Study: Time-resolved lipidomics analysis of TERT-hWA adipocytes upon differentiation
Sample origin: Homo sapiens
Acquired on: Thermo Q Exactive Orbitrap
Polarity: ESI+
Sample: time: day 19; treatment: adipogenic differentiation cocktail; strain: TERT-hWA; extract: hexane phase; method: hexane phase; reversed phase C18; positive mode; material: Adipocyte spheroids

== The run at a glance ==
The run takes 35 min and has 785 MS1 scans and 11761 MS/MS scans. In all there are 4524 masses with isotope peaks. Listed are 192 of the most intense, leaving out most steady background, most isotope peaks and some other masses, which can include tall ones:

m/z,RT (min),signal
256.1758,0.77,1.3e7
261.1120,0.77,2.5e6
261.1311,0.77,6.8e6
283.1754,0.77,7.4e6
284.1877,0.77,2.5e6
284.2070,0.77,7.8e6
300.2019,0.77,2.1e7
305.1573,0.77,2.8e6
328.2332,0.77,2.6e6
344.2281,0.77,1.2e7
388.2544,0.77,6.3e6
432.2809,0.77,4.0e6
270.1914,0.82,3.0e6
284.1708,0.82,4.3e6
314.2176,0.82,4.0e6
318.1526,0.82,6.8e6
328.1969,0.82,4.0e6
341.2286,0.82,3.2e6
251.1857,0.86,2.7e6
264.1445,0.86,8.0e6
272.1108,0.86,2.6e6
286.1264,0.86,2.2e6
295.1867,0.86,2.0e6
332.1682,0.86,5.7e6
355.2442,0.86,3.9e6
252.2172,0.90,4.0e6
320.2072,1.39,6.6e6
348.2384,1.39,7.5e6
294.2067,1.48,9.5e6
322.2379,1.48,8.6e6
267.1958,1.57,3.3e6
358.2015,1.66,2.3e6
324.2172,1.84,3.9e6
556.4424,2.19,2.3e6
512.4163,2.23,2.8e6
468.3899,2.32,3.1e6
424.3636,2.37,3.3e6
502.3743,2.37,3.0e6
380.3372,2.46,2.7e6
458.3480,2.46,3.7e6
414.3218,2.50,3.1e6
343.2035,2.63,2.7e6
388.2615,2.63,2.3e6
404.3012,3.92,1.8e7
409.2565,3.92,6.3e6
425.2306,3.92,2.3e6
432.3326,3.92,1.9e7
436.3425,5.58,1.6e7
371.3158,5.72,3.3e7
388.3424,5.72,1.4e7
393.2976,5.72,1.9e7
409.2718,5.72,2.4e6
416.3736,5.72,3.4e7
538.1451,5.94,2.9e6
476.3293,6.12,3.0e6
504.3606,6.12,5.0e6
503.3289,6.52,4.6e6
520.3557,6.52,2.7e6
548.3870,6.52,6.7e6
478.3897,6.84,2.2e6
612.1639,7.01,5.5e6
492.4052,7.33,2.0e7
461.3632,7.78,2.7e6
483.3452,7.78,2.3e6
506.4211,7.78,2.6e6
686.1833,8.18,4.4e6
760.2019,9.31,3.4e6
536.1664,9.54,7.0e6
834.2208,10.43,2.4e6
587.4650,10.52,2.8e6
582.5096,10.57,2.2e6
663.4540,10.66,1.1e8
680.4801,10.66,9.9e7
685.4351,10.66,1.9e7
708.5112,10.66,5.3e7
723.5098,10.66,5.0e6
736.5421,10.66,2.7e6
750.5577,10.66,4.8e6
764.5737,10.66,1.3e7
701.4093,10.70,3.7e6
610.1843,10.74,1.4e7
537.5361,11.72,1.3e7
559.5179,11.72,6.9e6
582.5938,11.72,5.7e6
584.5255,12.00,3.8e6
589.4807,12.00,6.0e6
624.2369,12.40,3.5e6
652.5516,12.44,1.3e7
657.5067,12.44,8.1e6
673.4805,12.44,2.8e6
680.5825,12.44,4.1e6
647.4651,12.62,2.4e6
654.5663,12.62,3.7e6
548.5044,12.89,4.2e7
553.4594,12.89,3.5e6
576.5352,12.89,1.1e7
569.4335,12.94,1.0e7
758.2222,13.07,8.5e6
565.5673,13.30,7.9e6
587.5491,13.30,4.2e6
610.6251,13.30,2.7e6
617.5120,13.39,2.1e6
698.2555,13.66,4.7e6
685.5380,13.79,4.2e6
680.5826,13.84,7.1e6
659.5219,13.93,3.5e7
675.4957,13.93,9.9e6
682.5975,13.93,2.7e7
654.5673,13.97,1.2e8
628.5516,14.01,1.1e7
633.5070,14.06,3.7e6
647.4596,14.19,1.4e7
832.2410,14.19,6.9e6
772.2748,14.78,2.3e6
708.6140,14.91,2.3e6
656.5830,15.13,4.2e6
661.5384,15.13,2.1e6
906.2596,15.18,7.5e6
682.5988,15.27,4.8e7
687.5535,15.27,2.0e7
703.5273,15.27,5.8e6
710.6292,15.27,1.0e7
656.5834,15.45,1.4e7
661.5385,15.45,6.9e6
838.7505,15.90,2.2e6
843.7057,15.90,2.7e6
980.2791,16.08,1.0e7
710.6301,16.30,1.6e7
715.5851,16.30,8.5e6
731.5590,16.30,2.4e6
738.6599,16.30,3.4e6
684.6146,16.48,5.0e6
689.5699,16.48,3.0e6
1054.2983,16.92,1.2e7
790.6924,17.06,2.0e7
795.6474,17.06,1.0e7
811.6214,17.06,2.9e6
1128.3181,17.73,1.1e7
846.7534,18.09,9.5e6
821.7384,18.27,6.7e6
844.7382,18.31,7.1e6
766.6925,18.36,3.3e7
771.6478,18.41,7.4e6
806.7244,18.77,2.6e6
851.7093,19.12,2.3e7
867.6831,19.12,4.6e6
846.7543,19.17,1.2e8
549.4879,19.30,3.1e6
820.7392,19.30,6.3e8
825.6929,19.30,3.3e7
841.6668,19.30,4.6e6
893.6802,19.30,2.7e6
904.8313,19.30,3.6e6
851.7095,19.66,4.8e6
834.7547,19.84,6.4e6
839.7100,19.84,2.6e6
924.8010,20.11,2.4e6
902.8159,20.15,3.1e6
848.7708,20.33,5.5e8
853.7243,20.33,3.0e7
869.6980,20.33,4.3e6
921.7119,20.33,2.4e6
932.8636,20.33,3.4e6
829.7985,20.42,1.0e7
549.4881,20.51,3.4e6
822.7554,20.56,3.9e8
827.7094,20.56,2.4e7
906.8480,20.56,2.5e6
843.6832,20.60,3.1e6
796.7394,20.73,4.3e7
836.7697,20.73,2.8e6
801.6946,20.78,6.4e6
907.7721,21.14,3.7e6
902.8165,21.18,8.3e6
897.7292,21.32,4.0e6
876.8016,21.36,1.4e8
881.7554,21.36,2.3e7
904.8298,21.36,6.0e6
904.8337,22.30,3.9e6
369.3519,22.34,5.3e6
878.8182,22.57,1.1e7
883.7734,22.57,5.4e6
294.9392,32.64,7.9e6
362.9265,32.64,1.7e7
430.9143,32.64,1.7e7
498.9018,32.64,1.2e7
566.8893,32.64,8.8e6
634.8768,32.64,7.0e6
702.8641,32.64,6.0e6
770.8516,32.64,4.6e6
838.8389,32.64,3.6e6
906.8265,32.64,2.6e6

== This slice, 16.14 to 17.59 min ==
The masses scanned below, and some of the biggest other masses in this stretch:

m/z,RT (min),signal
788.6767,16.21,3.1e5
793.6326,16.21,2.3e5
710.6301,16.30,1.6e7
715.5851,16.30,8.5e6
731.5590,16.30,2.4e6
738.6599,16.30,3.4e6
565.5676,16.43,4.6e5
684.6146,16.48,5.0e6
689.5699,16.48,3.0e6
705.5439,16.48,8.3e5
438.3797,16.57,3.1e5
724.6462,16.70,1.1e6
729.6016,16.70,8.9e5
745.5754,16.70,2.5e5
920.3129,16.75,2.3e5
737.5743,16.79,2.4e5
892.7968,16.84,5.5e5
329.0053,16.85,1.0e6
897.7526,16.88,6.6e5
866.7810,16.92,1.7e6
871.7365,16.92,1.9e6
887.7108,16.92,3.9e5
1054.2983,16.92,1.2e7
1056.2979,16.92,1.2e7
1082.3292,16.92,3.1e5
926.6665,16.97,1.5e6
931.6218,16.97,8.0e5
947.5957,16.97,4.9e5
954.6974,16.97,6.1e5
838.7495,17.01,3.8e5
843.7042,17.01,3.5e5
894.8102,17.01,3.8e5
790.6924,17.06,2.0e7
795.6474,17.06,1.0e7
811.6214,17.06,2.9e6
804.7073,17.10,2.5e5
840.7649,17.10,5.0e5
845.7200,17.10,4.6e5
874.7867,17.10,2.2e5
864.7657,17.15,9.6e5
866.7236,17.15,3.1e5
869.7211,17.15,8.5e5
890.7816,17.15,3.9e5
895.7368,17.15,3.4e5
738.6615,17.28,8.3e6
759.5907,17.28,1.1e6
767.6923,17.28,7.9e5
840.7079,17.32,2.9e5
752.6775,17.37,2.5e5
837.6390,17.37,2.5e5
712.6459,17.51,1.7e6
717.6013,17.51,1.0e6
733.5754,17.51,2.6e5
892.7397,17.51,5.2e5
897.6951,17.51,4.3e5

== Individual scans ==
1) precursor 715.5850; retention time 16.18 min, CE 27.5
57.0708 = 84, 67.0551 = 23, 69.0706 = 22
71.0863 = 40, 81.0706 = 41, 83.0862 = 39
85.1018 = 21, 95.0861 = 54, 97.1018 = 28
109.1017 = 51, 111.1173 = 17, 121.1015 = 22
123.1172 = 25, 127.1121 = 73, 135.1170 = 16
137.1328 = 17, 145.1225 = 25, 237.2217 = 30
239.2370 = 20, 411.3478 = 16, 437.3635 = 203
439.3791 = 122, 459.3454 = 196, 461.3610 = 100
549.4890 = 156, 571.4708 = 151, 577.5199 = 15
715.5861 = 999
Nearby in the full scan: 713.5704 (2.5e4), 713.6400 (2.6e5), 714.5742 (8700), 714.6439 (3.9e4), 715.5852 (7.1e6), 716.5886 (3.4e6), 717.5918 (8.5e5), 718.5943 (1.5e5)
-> Best ion formula, uncertain: C43H80NaO6+.
Peaks:
  57.0708 = C4H9+
  67.0551 = C5H7+
  69.0706 = C5H9+
  71.0863 = C5H11+
  81.0706 = C6H9+
  83.0862 = C6H11+
  85.1018 = C6H13+
  95.0861 = C7H11+
  97.1018 = C7H13+
  109.1017 = C8H13+
  111.1173 = C8H15+
  121.1015 = C9H13+
  123.1172 = C9H15+
  127.1121 = C8H15O+
  135.1170 = C10H15+
  137.1328 = C10H17+
  145.1225 = C8H17O2+
  237.2217 = C16H29O+
  239.2370 = C16H31O+
  459.3454 = C27H48NaO4+
  461.3610 = C27H50NaO4+
  571.4708 = C35H64NaO4+ (loss of C8H16O2)
  715.5861 = C43H80NaO6+ precursor

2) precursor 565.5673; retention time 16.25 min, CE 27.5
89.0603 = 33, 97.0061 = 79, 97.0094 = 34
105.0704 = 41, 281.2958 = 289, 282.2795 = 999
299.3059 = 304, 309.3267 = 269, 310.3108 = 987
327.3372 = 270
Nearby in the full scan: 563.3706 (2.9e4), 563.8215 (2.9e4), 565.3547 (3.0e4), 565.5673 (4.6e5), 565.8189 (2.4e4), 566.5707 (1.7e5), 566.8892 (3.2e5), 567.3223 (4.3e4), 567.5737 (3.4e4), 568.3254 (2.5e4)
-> Likely N-[2-(hexadecanoylamino)ethyl]octadecanamide, CCCCCCCCCCCCCCCCCC(=O)NCCNC(=O)CCCCCCCCCCCCCCC or a close isomer (C36H72N2O2, [M+H]+). Estimated probability 0.73. Likely class: Fatty Acyls.
Peaks:
  105.0704 = C8H9+
  281.2958 = C18H37N2+
  282.2795 = C18H36NO+
  299.3059 = C18H39N2O+
  309.3267 = C20H41N2+
  310.3108 = C20H40NO+
  327.3372 = C20H43N2O+

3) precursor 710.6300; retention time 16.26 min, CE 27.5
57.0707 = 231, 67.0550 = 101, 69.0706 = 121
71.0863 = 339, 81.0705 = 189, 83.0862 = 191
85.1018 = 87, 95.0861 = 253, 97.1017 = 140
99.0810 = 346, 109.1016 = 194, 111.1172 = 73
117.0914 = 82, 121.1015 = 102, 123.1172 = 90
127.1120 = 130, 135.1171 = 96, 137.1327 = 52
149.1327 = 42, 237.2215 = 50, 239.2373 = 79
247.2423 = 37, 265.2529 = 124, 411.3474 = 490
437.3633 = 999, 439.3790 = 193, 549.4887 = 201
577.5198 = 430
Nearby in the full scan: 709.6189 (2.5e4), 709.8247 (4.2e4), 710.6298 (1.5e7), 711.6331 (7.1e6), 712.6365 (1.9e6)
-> Elutes with scan 1, and the two masses fit one molecule, C43H80O6, as [M+Na]+ there and [M+NH4]+ here. [M+NH4]+ of TG 40:1, C43H80O6 (rule-based lipid annotation). Only the total of carbons and double bonds is known.
Peaks:
  57.0707 = C4H9+
  67.0550 = C5H7+
  69.0706 = C5H9+
  71.0863 = C5H11+
  81.0705 = C6H9+
  83.0862 = C6H11+
  85.1018 = C6H13+
  95.0861 = C7H11+
  97.1017 = C7H13+
  99.0810 = C6H11O+
  109.1016 = C8H13+
  111.1172 = C8H15+
  117.0914 = C6H13O2+
  121.1015 = C9H13+
  123.1172 = C9H15+
  127.1120 = C8H15O+
  135.1171 = C10H15+
  137.1327 = C10H17+
  149.1327 = C11H17+
  237.2215 = C16H29O+
  239.2373 = C16H31O+
  265.2529 = C18H33O+
  411.3474 = C25H47O4+
  437.3633 = C27H49O4+
  439.3790 = C27H51O4+
  549.4887 = C35H65O4+ (loss of C8H19NO2)
  577.5198 = C37H69O4+ (loss of C6H15NO2)

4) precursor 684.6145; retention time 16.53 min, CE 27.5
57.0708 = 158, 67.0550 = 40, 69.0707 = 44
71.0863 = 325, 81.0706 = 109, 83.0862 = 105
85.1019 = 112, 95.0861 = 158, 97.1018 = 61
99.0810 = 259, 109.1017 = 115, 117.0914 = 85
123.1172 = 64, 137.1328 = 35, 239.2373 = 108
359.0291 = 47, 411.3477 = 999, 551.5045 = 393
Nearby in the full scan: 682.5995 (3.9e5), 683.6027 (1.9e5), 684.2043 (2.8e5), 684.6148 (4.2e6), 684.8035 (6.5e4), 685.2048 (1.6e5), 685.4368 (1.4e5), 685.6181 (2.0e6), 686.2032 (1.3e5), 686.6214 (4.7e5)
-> triacylglycerol; TG 38:0; C41H78O6; [M+NH4]+.
Peaks:
  57.0708 = C4H9+
  69.0707 = C5H9+
  71.0863 = C5H11+
  81.0706 = C6H9+
  83.0862 = C6H11+
  85.1019 = C6H13+
  95.0861 = C7H11+
  97.1018 = C7H13+
  99.0810 = C6H11O+
  109.1017 = C8H13+
  117.0914 = C6H13O2+
  123.1172 = C9H15+
  239.2373 = C16H31O+
  411.3477 = C25H47O4+
  551.5045 = C35H67O4+ (loss of C6H15NO2)

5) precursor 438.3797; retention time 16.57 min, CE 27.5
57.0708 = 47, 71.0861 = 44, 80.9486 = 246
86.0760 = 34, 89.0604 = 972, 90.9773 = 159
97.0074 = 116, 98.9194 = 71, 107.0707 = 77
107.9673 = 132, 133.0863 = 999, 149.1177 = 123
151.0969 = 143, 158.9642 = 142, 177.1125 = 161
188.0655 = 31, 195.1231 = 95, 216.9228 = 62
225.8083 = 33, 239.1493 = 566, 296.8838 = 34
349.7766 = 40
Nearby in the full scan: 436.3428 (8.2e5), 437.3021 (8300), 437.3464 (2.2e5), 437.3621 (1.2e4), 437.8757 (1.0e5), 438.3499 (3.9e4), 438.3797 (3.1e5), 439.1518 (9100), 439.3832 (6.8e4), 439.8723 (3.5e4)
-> C23H52NO6+; most likely C23H48O6 as [M+NH4]+. No structure assigned. Estimated probability 0.90.
Peaks:
  57.0708 = C4H9+
  71.0861 = C5H11+
  107.0707 = C4H11O3+
  149.1177 = C7H17O3+
  151.0969 = C6H15O4+
  195.1231 = C8H19O5+
  239.1493 = C10H23O6+ (loss of C13H29N)

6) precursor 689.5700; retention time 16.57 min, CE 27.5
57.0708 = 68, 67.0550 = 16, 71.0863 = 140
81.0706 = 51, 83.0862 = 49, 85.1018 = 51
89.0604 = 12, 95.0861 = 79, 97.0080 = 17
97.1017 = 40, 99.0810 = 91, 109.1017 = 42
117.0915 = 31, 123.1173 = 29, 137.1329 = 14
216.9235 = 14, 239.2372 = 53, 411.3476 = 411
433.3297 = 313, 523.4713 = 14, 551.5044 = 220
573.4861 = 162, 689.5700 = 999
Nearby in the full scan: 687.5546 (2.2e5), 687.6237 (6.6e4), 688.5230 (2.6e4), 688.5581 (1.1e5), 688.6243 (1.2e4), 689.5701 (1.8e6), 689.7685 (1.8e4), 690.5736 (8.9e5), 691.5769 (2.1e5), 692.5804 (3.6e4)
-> Elutes with scan 4, and the two masses fit one molecule, C41H78O6, as [M+NH4]+ there and [M+Na]+ here. The ion is then C41H78NaO6+.
Peaks:
  57.0708 = C4H9+
  71.0863 = C5H11+
  81.0706 = C6H9+
  83.0862 = C6H11+
  85.1018 = C6H13+
  95.0861 = C7H11+
  97.1017 = C7H13+
  99.0810 = C6H11O+
  109.1017 = C8H13+
  117.0915 = C6H13O2+
  123.1173 = C9H15+
  239.2372 = C16H31O+
  433.3297 = C25H46NaO4+
  573.4861 = C35H66NaO4+ (loss of C6H12O2)
  689.5700 = C41H78NaO6+ precursor

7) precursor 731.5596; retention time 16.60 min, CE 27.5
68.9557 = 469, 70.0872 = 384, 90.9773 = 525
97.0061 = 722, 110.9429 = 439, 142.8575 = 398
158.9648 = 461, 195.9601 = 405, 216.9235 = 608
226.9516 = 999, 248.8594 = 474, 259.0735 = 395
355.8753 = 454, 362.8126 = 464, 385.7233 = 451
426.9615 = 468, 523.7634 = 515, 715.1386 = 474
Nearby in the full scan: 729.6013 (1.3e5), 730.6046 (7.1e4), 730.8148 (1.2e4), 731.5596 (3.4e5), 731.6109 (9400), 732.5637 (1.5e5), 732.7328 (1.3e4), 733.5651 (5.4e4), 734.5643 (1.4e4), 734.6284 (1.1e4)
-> This mass peaks at the same time as that of scan 3, and together they fit one molecule, C43H80O6, as [M+NH4]+ there and [M+K]+ here. So this ion is probably C43H80KO6+.

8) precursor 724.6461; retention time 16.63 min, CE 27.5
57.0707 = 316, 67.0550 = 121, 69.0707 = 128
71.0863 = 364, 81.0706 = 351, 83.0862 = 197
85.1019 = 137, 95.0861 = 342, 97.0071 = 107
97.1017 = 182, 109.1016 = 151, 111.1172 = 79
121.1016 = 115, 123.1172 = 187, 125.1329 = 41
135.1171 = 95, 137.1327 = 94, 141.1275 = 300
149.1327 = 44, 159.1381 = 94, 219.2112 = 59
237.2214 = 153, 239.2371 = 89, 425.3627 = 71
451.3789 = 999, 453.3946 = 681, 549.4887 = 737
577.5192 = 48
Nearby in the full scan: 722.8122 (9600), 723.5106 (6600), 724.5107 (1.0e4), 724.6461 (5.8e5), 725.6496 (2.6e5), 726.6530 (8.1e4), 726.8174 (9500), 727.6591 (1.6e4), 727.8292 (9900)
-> Lipid: TG 41:1 (C44H82O6, [M+NH4]+).
Peaks:
  57.0707 = C4H9+
  67.0550 = C5H7+
  69.0707 = C5H9+
  71.0863 = C5H11+
  81.0706 = C6H9+
  83.0862 = C6H11+
  85.1019 = C6H13+
  95.0861 = C7H11+
  97.1017 = C7H13+
  109.1016 = C8H13+
  111.1172 = C8H15+
  121.1016 = C9H13+
  123.1172 = C9H15+
  125.1329 = C9H17+
  135.1171 = C10H15+
  137.1327 = C10H17+
  141.1275 = C9H17O+
  149.1327 = C11H17+
  159.1381 = C9H19O2+
  219.2112 = C16H27+
  237.2214 = C16H29O+
  239.2371 = C16H31O+
  425.3627 = C26H49O4+
  451.3789 = C28H51O4+
  453.3946 = C28H53O4+
  549.4887 = C35H65O4+ (loss of C9H21NO2)
  577.5192 = C37H69O4+ (loss of C7H17NO2)

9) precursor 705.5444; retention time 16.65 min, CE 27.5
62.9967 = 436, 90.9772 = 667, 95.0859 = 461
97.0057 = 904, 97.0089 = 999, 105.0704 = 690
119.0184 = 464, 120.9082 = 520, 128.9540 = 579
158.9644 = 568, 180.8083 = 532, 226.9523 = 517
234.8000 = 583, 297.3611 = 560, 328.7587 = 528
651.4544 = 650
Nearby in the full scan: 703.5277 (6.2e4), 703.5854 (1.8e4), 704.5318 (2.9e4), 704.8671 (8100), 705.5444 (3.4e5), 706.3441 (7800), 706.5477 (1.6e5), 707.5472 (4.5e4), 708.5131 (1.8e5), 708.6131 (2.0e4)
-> Elutes with scan 4, and the two masses fit one molecule, C41H78O6, as [M+NH4]+ there and [M+K]+ here. That would make the ion C41H78KO6+.

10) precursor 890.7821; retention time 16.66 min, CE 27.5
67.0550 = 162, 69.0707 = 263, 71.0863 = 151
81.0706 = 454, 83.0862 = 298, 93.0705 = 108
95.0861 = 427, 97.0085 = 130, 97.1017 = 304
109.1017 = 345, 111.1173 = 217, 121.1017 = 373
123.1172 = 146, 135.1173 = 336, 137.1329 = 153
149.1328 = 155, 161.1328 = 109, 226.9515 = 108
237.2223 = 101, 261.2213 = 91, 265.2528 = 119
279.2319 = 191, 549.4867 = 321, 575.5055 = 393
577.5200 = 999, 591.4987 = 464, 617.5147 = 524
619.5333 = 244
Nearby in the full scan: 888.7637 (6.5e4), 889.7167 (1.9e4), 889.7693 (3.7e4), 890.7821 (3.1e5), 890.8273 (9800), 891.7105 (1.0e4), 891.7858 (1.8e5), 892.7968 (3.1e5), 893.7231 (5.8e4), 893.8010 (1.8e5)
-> Best ion formula, uncertain: C55H104NO7+.
Peaks:
  67.0550 = C5H7+
  69.0707 = C5H9+
  71.0863 = C5H11+
  81.0706 = C6H9+
  83.0862 = C6H11+
  93.0705 = C7H9+
  95.0861 = C7H11+
  97.1017 = C7H13+
  109.1017 = C8H13+
  111.1173 = C8H15+
  121.1017 = C9H13+
  123.1172 = C9H15+
  135.1173 = C10H15+
  137.1329 = C10H17+
  149.1328 = C11H17+
  161.1328 = C12H17+
  237.2223 = C16H29O+
  265.2528 = C18H33O+
  279.2319 = C18H31O2+
  575.5055 = C37H67O4+
  577.5200 = C37H69O4+
  591.4987 = C37H67O5+
  617.5147 = C39H69O5+
  619.5333 = C39H71O5+

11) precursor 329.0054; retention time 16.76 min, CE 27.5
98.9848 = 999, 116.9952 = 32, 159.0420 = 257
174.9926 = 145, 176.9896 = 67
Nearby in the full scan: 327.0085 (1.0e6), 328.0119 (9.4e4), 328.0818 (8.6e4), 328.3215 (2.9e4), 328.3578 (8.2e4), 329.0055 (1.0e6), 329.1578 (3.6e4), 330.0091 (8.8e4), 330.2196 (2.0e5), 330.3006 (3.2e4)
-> Best ion formula, uncertain: C9H19Cl3O4P+. The selected precursor is its M+2 isotope peak.

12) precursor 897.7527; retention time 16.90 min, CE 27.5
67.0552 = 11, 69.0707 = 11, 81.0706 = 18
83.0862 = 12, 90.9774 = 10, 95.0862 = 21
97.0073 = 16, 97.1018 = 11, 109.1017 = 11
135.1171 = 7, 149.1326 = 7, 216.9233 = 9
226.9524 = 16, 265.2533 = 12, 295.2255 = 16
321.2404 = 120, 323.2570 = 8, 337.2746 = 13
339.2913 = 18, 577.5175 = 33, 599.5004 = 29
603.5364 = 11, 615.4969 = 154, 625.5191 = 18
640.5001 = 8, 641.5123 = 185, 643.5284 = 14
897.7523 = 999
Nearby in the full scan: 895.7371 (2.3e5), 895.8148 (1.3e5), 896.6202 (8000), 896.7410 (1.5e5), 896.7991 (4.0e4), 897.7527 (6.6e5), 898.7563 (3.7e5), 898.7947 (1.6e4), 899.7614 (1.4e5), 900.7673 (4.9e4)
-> Best ion formula, uncertain: C55H102NaO7+.
Peaks:
  67.0552 = C5H7+
  69.0707 = C5H9+
  81.0706 = C6H9+
  83.0862 = C6H11+
  95.0862 = C7H11+
  97.1018 = C7H13+
  109.1017 = C8H13+
  265.2533 = C18H33O+
  295.2255 = C16H32NaO3+
  321.2404 = C18H34NaO3+
  323.2570 = C18H36NaO3+
  337.2746 = C21H37O3+
  339.2913 = C21H39O3+
  577.5175 = C35H70NaO4+
  615.4969 = C37H68NaO5+
  625.5191 = C39H70NaO4+
  641.5123 = C39H70NaO5+
  643.5284 = C39H72NaO5+
  897.7523 = C55H102NaO7+ precursor

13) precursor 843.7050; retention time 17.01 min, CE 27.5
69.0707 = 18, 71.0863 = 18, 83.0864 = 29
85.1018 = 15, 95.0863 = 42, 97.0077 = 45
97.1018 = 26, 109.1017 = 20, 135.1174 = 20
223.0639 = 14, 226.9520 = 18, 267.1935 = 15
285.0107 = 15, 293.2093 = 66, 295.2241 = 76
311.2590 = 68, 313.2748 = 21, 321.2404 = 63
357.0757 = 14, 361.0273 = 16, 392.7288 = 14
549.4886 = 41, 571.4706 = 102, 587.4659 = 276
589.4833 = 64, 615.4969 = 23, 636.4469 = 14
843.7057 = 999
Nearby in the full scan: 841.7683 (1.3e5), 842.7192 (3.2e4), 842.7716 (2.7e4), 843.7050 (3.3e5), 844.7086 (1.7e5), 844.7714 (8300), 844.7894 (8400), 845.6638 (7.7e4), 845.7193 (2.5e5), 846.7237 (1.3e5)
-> Best ion formula, uncertain: C51H96NaO7+.
Peaks:
  69.0707 = C5H9+
  71.0863 = C5H11+
  83.0864 = C6H11+
  85.1018 = C6H13+
  95.0863 = C7H11+
  97.1018 = C7H13+
  109.1017 = C8H13+
  135.1174 = C10H15+
  267.1935 = C14H28NaO3+
  293.2093 = C16H30NaO3+
  311.2590 = C19H35O3+
  313.2748 = C19H37O3+
  321.2404 = C18H34NaO3+
  571.4706 = C35H64NaO4+
  587.4659 = C35H64NaO5+
  615.4969 = C37H68NaO5+
  843.7057 = C51H96NaO7+ precursor

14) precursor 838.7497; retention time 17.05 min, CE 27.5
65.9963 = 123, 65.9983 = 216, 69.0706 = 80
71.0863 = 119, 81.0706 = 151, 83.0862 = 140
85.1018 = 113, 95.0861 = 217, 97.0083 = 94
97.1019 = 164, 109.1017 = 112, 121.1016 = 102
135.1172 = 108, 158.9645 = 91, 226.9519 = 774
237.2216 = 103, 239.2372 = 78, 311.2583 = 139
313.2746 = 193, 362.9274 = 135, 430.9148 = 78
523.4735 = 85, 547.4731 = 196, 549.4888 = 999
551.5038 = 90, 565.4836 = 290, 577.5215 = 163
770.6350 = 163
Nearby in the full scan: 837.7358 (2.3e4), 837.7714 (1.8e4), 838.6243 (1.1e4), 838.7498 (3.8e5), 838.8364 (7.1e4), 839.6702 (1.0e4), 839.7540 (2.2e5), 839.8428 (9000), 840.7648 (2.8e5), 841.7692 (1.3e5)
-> Ion formula C51H100NO7+; adduct and structure open. Estimated probability 0.96. Likely class: Glycerolipids.
Peaks:
  69.0706 = C5H9+
  71.0863 = C5H11+
  81.0706 = C6H9+
  83.0862 = C6H11+
  85.1018 = C6H13+
  95.0861 = C7H11+
  97.1019 = C7H13+
  109.1017 = C8H13+
  121.1016 = C9H13+
  135.1172 = C10H15+
  237.2216 = C16H29O+
  239.2372 = C16H31O+
  311.2583 = C19H35O3+
  313.2746 = C19H37O3+
  523.4735 = C33H63O4+
  549.4888 = C35H65O4+
  551.5038 = C35H67O4+
  565.4836 = C35H65O5+
  577.5215 = C37H69O4+

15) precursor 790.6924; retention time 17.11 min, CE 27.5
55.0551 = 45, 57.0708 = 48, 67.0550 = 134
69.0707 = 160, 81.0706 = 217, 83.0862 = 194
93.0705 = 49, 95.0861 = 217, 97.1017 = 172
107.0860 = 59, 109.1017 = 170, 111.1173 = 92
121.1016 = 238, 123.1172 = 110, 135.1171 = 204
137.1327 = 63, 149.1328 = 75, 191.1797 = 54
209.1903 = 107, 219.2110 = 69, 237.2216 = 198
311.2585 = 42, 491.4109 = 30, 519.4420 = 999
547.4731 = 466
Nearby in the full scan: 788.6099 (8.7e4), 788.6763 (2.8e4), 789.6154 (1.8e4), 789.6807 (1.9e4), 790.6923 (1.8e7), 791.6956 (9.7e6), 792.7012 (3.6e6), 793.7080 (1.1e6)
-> Level 3: TG 46:3 | C49H88O6 | [M+NH4]+. Only the total of carbons and double bonds is known.
Peaks:
  55.0551 = C4H7+
  57.0708 = C4H9+
  67.0550 = C5H7+
  69.0707 = C5H9+
  81.0706 = C6H9+
  83.0862 = C6H11+
  93.0705 = C7H9+
  95.0861 = C7H11+
  97.1017 = C7H13+
  107.0860 = C8H11+
  109.1017 = C8H13+
  111.1173 = C8H15+
  121.1016 = C9H13+
  123.1172 = C9H15+
  135.1171 = C10H15+
  137.1327 = C10H17+
  149.1328 = C11H17+
  191.1797 = C14H23+
  209.1903 = C14H25O+
  219.2110 = C16H27+
  237.2216 = C16H29O+
  311.2585 = C19H35O3+
  519.4420 = C33H59O4+
  547.4731 = C35H63O4+

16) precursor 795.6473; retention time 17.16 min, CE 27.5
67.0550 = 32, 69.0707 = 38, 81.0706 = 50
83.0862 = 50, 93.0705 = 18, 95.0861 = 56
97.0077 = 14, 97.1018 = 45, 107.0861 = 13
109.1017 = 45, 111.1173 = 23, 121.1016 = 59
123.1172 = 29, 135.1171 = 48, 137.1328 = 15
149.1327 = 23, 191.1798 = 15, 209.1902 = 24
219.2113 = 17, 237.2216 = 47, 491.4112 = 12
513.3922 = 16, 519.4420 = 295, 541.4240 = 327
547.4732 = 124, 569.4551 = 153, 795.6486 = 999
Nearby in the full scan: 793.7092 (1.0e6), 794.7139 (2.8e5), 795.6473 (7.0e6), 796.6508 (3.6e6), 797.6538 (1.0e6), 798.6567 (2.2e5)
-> Elutes with scan 15, and the two masses fit one molecule, C49H88O6, as [M+NH4]+ there and [M+Na]+ here. That would make the ion C49H88NaO6+.
Peaks:
  67.0550 = C5H7+
  69.0707 = C5H9+
  81.0706 = C6H9+
  83.0862 = C6H11+
  93.0705 = C7H9+
  95.0861 = C7H11+
  97.1018 = C7H13+
  107.0861 = C8H11+
  109.1017 = C8H13+
  111.1173 = C8H15+
  121.1016 = C9H13+
  123.1172 = C9H15+
  135.1171 = C10H15+
  137.1328 = C10H17+
  149.1327 = C11H17+
  191.1798 = C14H23+
  209.1902 = C14H25O+
  219.2113 = C16H27+
  237.2216 = C16H29O+
  513.3922 = C31H54NaO4+
  541.4240 = C33H58NaO4+
  569.4551 = C35H62NaO4+
  795.6486 = C49H88NaO6+ precursor

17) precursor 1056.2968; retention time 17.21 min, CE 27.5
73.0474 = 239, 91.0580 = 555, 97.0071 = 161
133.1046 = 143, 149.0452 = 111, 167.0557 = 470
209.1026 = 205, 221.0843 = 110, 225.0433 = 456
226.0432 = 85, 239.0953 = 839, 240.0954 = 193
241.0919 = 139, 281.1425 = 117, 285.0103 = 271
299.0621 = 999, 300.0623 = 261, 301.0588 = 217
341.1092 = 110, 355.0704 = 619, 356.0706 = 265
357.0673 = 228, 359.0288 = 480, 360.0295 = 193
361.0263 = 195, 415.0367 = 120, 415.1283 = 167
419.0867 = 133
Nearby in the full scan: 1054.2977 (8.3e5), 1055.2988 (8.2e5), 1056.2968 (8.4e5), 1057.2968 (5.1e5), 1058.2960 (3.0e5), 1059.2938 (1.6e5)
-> Likely siloxane background ion. Estimated probability 0.95.

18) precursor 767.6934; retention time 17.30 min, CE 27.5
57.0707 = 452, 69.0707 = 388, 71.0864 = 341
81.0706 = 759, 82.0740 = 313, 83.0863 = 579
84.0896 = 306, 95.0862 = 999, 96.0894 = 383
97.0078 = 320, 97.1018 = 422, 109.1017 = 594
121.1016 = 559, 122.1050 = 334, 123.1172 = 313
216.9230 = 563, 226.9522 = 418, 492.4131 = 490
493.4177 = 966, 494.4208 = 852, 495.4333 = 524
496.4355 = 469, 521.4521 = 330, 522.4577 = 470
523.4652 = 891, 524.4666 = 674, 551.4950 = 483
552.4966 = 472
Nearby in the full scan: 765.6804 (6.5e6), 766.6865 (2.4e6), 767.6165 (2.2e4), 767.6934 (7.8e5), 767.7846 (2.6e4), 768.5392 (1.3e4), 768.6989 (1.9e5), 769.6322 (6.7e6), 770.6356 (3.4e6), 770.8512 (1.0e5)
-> Low-mass fragments fit 123.1172 C9H15+, 121.1016 C9H13+, 109.1017 C8H13+, 97.1018 C7H13+, 95.0862 C7H11+, 83.0863 C6H11+, 81.0706 C6H9+, 71.0864 C5H11+, 69.0707 C5H9+, 57.0707 C4H9+.

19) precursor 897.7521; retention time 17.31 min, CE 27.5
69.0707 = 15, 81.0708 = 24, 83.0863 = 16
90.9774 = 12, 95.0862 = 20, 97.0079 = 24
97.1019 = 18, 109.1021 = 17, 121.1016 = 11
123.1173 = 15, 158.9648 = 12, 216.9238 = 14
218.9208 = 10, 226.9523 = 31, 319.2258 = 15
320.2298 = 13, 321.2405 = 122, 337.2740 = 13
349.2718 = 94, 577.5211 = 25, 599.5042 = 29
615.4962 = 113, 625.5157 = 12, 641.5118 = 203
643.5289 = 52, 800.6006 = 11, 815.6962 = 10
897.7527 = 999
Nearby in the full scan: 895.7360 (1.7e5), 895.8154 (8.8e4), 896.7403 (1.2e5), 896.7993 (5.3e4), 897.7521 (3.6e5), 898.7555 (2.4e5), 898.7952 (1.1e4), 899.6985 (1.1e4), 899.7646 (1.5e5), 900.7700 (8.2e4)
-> Best ion formula, uncertain: C55H102NaO7+.
Peaks:
  69.0707 = C5H9+
  81.0708 = C6H9+
  83.0863 = C6H11+
  95.0862 = C7H11+
  97.1019 = C7H13+
  109.1021 = C8H13+
  121.1016 = C9H13+
  123.1173 = C9H15+
  319.2258 = C18H32NaO3+
  321.2405 = C18H34NaO3+
  349.2718 = C20H38NaO3+
  615.4962 = C37H68NaO5+
  641.5118 = C39H70NaO5+
  643.5289 = C39H72NaO5+
  897.7527 = C55H102NaO7+ precursor

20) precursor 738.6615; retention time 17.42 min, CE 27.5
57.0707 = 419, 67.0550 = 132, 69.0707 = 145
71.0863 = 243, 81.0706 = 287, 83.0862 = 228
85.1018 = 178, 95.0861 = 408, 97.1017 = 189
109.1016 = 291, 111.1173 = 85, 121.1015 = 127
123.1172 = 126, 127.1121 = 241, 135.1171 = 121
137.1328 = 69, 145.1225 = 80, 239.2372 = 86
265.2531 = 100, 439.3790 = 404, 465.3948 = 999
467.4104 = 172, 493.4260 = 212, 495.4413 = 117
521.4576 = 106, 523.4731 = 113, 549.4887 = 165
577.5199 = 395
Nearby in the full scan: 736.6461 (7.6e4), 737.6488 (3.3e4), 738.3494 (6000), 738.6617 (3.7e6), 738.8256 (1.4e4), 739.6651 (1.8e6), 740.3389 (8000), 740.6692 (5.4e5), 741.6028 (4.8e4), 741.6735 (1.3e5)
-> Level 3: TG 42:1 | C45H84O6 | [M+NH4]+. Only the total of carbons and double bonds is known.
Peaks:
  57.0707 = C4H9+
  67.0550 = C5H7+
  69.0707 = C5H9+
  71.0863 = C5H11+
  81.0706 = C6H9+
  83.0862 = C6H11+
  85.1018 = C6H13+
  95.0861 = C7H11+
  97.1017 = C7H13+
  109.1016 = C8H13+
  111.1173 = C8H15+
  121.1015 = C9H13+
  123.1172 = C9H15+
  127.1121 = C8H15O+
  135.1171 = C10H15+
  137.1328 = C10H17+
  145.1225 = C8H17O2+
  239.2372 = C16H31O+
  265.2531 = C18H33O+
  439.3790 = C27H51O4+
  465.3948 = C29H53O4+
  467.4104 = C29H55O4+
  493.4260 = C31H57O4+
  495.4413 = C31H59O4+
  521.4576 = C33H61O4+
  523.4731 = C33H63O4+
  549.4887 = C35H65O4+ (loss of C10H23NO2)
  577.5199 = C37H69O4+ (loss of C8H19NO2)

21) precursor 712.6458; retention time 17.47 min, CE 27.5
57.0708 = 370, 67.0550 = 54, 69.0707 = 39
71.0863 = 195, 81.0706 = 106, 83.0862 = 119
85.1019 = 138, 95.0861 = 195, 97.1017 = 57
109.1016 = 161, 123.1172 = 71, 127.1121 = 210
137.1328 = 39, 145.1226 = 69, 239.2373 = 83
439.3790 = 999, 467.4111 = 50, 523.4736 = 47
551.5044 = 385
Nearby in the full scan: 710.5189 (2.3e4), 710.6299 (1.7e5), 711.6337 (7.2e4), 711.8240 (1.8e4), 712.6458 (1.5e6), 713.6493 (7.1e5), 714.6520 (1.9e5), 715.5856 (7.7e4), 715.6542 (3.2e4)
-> [M+NH4]+ of TG 40:0, C43H82O6 (rule-based lipid annotation).
Peaks:
  57.0708 = C4H9+
  67.0550 = C5H7+
  71.0863 = C5H11+
  81.0706 = C6H9+
  83.0862 = C6H11+
  85.1019 = C6H13+
  95.0861 = C7H11+
  97.1017 = C7H13+
  109.1016 = C8H13+
  123.1172 = C9H15+
  127.1121 = C8H15O+
  145.1226 = C8H17O2+
  239.2373 = C16H31O+
  439.3790 = C27H51O4+
  467.4111 = C29H55O4+
  523.4736 = C33H63O4+ (loss of C10H23NO2)
  551.5044 = C35H67O4+ (loss of C8H19NO2)

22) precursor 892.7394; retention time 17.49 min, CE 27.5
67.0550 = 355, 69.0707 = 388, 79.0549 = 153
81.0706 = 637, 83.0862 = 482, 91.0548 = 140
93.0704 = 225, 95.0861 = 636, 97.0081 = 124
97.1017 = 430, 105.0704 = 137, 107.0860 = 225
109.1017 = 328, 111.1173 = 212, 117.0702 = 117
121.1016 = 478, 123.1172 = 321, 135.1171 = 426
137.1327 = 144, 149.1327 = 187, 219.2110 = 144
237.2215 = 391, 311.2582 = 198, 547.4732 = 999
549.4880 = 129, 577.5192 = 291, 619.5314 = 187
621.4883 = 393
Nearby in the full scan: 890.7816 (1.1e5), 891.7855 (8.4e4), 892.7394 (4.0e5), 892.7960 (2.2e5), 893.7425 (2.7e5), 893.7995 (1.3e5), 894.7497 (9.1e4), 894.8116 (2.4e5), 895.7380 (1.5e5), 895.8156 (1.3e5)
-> Level 3: TG 54:8 | C57H94O6 | [M+NH4]+.
Peaks:
  67.0550 = C5H7+
  69.0707 = C5H9+
  79.0549 = C6H7+
  81.0706 = C6H9+
  83.0862 = C6H11+
  91.0548 = C7H7+
  93.0704 = C7H9+
  95.0861 = C7H11+
  97.1017 = C7H13+
  105.0704 = C8H9+
  107.0860 = C8H11+
  109.1017 = C8H13+
  111.1173 = C8H15+
  117.0702 = C9H9+
  121.1016 = C9H13+
  123.1172 = C9H15+
  135.1171 = C10H15+
  137.1327 = C10H17+
  149.1327 = C11H17+
  219.2110 = C16H27+
  237.2215 = C16H29O+
  311.2582 = C19H35O3+
  547.4732 = C35H63O4+
  549.4880 = C35H65O4+
  577.5192 = C37H69O4+
  619.5314 = C39H71O5+
  621.4883 = C41H65O4+

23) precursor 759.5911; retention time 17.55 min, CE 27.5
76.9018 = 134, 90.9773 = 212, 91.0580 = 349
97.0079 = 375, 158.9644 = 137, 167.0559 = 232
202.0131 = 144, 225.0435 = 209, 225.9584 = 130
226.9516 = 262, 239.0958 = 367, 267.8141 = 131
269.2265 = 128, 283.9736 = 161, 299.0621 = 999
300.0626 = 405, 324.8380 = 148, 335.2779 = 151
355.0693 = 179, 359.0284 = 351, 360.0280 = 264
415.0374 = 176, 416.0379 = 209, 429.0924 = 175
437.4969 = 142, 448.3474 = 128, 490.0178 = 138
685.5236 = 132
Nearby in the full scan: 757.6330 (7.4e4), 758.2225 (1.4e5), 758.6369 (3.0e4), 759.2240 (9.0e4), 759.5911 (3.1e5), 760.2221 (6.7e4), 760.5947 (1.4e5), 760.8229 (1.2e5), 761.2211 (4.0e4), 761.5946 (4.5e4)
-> Elutes with scan 20, and together they fit one molecule, C45H84O6, as [M+NH4]+ there and [M+K]+ here. From this scan alone: Likely siloxane background ion. This scan alone may not settle the call. Estimated probability 0.93.

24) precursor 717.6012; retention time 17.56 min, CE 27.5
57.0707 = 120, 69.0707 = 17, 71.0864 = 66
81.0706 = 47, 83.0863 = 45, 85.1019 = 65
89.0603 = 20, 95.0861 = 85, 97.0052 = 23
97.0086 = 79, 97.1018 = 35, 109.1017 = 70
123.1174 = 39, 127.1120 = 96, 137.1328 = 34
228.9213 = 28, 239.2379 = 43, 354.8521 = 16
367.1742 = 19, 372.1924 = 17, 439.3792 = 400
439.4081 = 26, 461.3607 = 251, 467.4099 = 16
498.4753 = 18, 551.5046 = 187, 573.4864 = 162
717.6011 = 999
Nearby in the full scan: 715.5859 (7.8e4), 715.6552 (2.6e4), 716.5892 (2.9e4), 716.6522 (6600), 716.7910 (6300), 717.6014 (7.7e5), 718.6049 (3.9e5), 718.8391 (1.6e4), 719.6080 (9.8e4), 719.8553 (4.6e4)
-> Appears at about the same time as scan 21, and the two masses fit one molecule, C43H82O6, as [M+NH4]+ there and [M+Na]+ here. That would make the ion C43H82NaO6+.
Peaks:
  57.0707 = C4H9+
  69.0707 = C5H9+
  71.0864 = C5H11+
  81.0706 = C6H9+
  83.0863 = C6H11+
  85.1019 = C6H13+
  95.0861 = C7H11+
  97.1018 = C7H13+
  109.1017 = C8H13+
  123.1174 = C9H15+
  127.1120 = C8H15O+
  137.1328 = C10H17+
  239.2379 = C16H31O+
  461.3607 = C27H50NaO4+
  573.4864 = C35H66NaO4+ (loss of C8H16O2)
  717.6011 = C43H82NaO6+ precursor

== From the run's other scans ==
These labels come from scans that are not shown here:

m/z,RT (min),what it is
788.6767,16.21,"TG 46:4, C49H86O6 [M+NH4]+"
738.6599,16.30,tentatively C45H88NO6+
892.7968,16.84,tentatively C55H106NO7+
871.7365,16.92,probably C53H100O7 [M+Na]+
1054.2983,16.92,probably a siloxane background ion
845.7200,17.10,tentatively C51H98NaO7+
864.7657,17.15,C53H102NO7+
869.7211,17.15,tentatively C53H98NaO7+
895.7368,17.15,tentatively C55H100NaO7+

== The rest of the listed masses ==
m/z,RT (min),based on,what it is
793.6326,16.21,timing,probably [M+Na]+ of the molecule that gives 788.6767 (TG 46:4)
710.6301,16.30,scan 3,"TG 40:1, C43H80O6 [M+NH4]+"
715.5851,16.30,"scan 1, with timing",probably [M+Na]+ of the molecule that gives 710.6301 (TG 40:1)
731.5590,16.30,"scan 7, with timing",probably [M+K]+ of the molecule that gives 710.6301 (TG 40:1)
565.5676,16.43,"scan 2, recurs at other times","likely N-[2-(hexadecanoylamino)ethyl]octadecanamide or an isomer, C36H72N2O2 [M+H]+, usually a lab contaminant (perhaps background, or a peak's tail)"
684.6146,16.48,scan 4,"TG 38:0, C41H78O6 [M+NH4]+"
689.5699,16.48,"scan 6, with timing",probably [M+Na]+ of the molecule that gives 684.6146 (TG 38:0)
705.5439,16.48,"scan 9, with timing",probably [M+K]+ of the molecule that gives 684.6146 (TG 38:0)
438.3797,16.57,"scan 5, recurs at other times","probably C23H48O6 [M+NH4]+ (perhaps background, or a peak's tail)"
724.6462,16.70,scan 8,"TG 41:1, C44H82O6 [M+NH4]+"
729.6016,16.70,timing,probably [M+Na]+ of the molecule that gives 724.6462 (TG 41:1)
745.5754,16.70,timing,probably [M+K]+ of the molecule that gives 724.6462 (TG 41:1)
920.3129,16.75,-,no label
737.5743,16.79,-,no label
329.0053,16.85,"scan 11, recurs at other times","perhaps an isotope peak of C9H19Cl3O4P+ (perhaps background, or a peak's tail)"
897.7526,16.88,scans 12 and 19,tentatively C55H102NaO7+
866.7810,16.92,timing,probably [M+NH4]+ of the molecule that gives 871.7365 (C53H100O7)
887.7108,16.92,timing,probably [M+K]+ of the molecule that gives 871.7365 (C53H100O7)
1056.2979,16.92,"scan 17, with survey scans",probably an isotope peak of 1054.2983
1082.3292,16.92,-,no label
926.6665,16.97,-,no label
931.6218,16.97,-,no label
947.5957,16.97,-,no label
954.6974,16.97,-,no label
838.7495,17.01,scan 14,C51H100NO7+
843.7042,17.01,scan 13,tentatively C51H96NaO7+
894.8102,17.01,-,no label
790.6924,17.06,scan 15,"TG 46:3, C49H88O6 [M+NH4]+"
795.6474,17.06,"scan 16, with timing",probably [M+Na]+ of the molecule that gives 790.6924 (TG 46:3)
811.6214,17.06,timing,probably [M+K]+ of the molecule that gives 790.6924 (TG 46:3)
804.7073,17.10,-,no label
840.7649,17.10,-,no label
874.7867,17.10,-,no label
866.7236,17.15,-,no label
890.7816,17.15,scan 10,tentatively C55H104NO7+
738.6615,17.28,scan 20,"TG 42:1, C45H84O6 [M+NH4]+"
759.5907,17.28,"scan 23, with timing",probably [M+K]+ of the molecule that gives 738.6615 (TG 42:1)
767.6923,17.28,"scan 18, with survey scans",probably an isotope peak of 764.6770
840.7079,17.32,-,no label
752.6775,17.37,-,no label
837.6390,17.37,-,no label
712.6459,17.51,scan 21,"TG 40:0, C43H82O6 [M+NH4]+"
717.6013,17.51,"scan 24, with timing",probably [M+Na]+ of the molecule that gives 712.6459 (TG 40:0)
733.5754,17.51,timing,probably [M+K]+ of the molecule that gives 712.6459 (TG 40:0)
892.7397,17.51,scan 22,"TG 54:8, C57H94O6 [M+NH4]+"
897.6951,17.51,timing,probably [M+Na]+ of the molecule that gives 892.7397 (TG 54:8)

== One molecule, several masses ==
- At 16.21 min, 2 masses probably come from one molecule, TG 46:4 (C49H86O6): 788.6767 [M+NH4]+ and 793.6326 [M+Na]+.
- At 16.30 min, 3 masses probably come from one molecule, TG 40:1 (C43H80O6): 710.6301 [M+NH4]+, 715.5851 [M+Na]+ and 731.5590 [M+K]+.
- At 16.48 min, 3 masses probably come from one molecule, TG 38:0 (C41H78O6): 684.6146 [M+NH4]+, 689.5699 [M+Na]+ and 705.5439 [M+K]+.
- At 16.70 min, 3 masses probably come from one molecule, TG 41:1 (C44H82O6): 724.6462 [M+NH4]+, 729.6016 [M+Na]+ and 745.5754 [M+K]+.
- At 16.92 min, 3 masses probably come from one molecule, C53H100O7: 871.7365 [M+Na]+, 866.7810 [M+NH4]+ and 887.7108 [M+K]+.
- At 17.06 min, 3 masses probably come from one molecule, TG 46:3 (C49H88O6): 790.6924 [M+NH4]+, 795.6474 [M+Na]+ and 811.6214 [M+K]+.
- At 17.28 min, 2 masses probably come from one molecule, TG 42:1 (C45H84O6): 738.6615 [M+NH4]+ and 759.5907 [M+K]+.
- At 17.51 min, 3 masses probably come from one molecule, TG 40:0 (C43H82O6): 712.6459 [M+NH4]+, 717.6013 [M+Na]+ and 733.5754 [M+K]+.
- At 17.51 min, 2 masses probably come from one molecule, TG 54:8 (C57H94O6): 892.7397 [M+NH4]+ and 897.6951 [M+Na]+.